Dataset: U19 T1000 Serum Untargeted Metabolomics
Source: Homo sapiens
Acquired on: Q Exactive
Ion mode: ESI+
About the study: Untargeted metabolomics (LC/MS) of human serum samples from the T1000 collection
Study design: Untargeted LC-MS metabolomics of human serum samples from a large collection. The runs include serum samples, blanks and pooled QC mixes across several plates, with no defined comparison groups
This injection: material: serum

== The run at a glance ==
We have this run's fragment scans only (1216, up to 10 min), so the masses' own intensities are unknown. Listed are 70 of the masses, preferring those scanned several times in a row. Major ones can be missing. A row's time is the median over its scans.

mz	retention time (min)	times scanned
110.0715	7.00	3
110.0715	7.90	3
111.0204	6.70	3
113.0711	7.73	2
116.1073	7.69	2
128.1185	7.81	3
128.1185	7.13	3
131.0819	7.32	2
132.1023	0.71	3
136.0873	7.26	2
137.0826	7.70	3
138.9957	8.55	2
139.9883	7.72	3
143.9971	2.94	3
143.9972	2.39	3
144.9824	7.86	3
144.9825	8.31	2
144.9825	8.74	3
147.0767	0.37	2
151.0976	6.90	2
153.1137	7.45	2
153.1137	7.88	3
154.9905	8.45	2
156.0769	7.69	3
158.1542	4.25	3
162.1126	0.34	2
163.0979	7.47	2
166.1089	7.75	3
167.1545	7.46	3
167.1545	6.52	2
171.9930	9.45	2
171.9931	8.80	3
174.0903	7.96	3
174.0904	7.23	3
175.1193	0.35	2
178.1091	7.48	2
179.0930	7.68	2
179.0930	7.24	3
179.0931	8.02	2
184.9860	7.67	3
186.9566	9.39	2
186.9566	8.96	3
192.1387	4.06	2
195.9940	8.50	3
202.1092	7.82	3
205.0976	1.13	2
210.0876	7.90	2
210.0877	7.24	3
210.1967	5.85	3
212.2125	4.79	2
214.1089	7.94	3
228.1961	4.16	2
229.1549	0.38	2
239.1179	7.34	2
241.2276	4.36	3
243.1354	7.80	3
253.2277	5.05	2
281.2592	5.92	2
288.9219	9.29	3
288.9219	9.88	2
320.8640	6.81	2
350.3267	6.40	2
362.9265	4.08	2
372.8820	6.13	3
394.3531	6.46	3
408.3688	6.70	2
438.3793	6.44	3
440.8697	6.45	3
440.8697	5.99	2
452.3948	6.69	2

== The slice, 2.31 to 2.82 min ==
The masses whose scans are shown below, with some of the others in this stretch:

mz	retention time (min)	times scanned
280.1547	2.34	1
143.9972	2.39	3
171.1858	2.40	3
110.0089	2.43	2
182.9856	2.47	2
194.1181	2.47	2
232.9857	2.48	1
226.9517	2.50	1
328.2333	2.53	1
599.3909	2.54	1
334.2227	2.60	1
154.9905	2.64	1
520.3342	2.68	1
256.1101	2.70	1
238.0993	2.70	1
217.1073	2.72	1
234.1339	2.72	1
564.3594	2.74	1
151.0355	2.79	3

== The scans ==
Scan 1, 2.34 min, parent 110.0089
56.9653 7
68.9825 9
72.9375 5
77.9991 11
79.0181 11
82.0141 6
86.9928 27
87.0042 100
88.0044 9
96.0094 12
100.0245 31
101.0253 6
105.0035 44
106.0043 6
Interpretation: Likely magnesium adduct ion: MgC3H4NO2+.

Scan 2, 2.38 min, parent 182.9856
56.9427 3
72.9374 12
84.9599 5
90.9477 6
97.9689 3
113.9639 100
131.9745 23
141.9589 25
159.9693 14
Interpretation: Reads as inorganic or metal-containing ion.

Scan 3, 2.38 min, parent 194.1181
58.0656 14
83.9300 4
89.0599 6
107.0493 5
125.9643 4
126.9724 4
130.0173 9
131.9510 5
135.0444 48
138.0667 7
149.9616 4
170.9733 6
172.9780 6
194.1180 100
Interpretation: Tentative composition C11H16NO2+.
Ranked candidates:
0.34 (3-carboxyphenyl)methyl-trimethylazanium, C[N+](C)(C)Cc1cccc(C(=O)O)c1 as [M]+
0.12 (4-carboxyphenyl)methyl-trimethylazanium, C[N+](C)(C)Cc1ccc(C(=O)O)cc1 as [M]+
0.05 1,3-Benzodioxolylbutanamine, CCC(N)Cc1ccc2c(c1)OCO2 as [M+H]+
0.49 something else
Peak formulas, by exact mass:
194.1180 precursor
135.0444 C8H7O2+ (loss of C3H9N)
107.0493 C7H7O+ (loss of C4H9NO)
58.0656 C3H8N+ (loss of C8H8O2)

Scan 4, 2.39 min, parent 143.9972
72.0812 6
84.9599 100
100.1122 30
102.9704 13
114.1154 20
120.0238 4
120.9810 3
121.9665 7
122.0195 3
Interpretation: No formula scored well. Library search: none.

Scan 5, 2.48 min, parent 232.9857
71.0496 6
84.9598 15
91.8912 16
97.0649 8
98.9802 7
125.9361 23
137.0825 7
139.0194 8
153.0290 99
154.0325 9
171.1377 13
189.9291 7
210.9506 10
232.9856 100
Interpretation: Mass differences fit SO3 to 153.0290. Fragments with one fitting formula: 153.0290 C6H5N2O3+. No formula scored well. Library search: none.

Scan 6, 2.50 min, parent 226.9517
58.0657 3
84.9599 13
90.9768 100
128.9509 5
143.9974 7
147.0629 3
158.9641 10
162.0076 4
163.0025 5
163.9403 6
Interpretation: Reads as salt cluster ion.

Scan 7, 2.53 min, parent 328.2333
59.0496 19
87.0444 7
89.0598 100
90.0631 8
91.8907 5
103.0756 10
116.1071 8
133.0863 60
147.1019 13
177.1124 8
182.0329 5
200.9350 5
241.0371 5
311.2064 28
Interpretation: Tentatively COCCOCCOCCOCCOCCOCCOC (C14H30O7, [M+NH4]+). Class: Organooxygen compounds.
Ranked candidates for C14H30O7 [M+NH4]+:
0.59 COCCOCCOCCOCCOCCOCCOC
0.41 something else
Peak formulas, by exact mass:
311.2064 C14H31O7+ (loss of NH3)
177.1124 C8H17O4+
147.1019 C7H15O3+
133.0863 C6H13O3+
103.0756 C5H11O2+
89.0598 C4H9O2+
87.0444 C4H7O2+
59.0496 C3H7O+

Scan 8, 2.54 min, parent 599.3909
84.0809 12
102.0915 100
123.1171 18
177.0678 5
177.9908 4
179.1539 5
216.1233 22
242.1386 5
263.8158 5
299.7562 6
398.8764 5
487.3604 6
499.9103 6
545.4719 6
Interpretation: Fragments with one fitting formula: 123.1171 C9H15+, 102.0915 C5H12NO+, 84.0809 C5H10N+. No formula scored well. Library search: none.

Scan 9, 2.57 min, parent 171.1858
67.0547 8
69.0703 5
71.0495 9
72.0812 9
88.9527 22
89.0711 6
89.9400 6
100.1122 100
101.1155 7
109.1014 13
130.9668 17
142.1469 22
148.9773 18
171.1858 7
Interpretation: Ion C10H23N2+, likely [M+H]+ of C10H22N2; structure open.
Peak formulas, by exact mass:
171.1858 precursor
100.1122 C6H14N+ (loss of C4H9N)
72.0812 C4H10N+ (loss of C6H13N)
69.0703 C5H9+ (loss of C5H14N2)
67.0547 C5H7+

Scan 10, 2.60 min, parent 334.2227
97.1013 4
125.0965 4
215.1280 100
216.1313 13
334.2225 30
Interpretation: Formula candidates: C16H32NO6+ 0.78. Assuming C16H32NO6+: fragment formulas: 215.1280 C11H19O4+, 125.0965 C8H13O+. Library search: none.

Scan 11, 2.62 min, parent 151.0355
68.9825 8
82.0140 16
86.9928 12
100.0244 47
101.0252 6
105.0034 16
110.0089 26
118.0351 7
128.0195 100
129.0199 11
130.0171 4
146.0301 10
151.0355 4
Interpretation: Likely magnesium adduct ion: MgC5H7N2O2+.

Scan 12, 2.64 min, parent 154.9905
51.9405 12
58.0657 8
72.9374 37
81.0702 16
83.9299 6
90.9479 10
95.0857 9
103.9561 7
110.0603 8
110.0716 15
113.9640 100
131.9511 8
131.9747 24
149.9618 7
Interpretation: Reads as inorganic or metal-containing ion.

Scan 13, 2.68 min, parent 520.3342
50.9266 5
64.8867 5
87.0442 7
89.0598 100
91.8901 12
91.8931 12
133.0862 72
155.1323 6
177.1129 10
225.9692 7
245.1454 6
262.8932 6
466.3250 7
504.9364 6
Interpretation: Tentatively undecaethylene glycol, OCCOCCOCCOCCOCCOCCOCCOCCOCCOCCOCCO (C22H46O12, [M+NH4]+). Class: Organooxygen compounds. A better scan would help confirm this.
Ranked candidates for C22H46O12 [M+NH4]+:
0.59 undecaethylene glycol, OCCOCCOCCOCCOCCOCCOCCOCCOCCOCCOCCO
0.41 something else
Peak formulas, by exact mass:
177.1129 C8H17O4+
133.0862 C6H13O3+
89.0598 C4H9O2+
87.0442 C4H7O2+

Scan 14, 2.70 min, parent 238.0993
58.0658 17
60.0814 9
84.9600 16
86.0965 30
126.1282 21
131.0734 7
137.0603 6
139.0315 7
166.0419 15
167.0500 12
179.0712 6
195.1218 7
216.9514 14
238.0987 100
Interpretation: Tentatively Radafaxine, CC1NC(C)(C)COC1(O)c1cccc(Cl)c1 (C13H18ClNO2, [M+H-H2O]+). Class: Oxazinanes. A better scan would help confirm this.
Ranked candidates for C13H18ClNO2 [M+H-H2O]+:
0.62 Radafaxine, CC1NC(C)(C)COC1(O)c1cccc(Cl)c1
0.21 hydroxybupropion, CC(NC(C)(C)CO)C(=O)c1cccc(Cl)c1
0.17 something else
Peak formulas, by exact mass:
238.0987 precursor
167.0500 C9H10ClN+•
166.0419 C9H9ClN+ (loss of C4H8O)
139.0315 C8H8Cl+ (loss of C5H9NO)
131.0734 C9H9N+•
86.0965 C5H12N+ (loss of C8H5ClO)
60.0814 C3H10N+ (loss of C10H7ClO)
58.0658 C3H8N+ (loss of C10H9ClO)

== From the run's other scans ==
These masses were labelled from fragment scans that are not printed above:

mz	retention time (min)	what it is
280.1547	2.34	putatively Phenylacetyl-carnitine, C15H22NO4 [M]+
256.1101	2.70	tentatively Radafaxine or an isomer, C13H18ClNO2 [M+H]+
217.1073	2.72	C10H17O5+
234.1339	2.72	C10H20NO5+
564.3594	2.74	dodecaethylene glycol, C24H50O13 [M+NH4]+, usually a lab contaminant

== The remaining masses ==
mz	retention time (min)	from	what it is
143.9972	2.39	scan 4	unlabelled
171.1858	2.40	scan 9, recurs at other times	probably C10H22N2 [M+H]+ (perhaps background, or a peak's tail)
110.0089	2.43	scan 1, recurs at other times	probably a magnesium adduct ion (perhaps background, or a peak's tail)
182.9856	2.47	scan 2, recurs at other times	probably an inorganic or metal-containing ion (perhaps background, or a peak's tail)
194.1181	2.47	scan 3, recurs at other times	tentatively C11H16NO2+ (perhaps background, or a peak's tail)
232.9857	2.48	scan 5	unlabelled
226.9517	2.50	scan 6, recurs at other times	probably a salt cluster ion (perhaps background, or a peak's tail)
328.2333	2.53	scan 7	tentatively COCCOCCOCCOCCOCCOCCOC, C14H30O7 [M+NH4]+, usually a lab contaminant
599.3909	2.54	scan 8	unlabelled
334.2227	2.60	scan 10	unlabelled
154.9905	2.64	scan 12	probably an inorganic or metal-containing ion
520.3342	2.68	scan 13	tentatively undecaethylene glycol, C22H46O12 [M+NH4]+, usually a lab contaminant
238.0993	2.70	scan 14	tentatively Radafaxine, C13H18ClNO2 [M+H-H2O]+
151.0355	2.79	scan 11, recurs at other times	probably a magnesium adduct ion (perhaps background, or a peak's tail)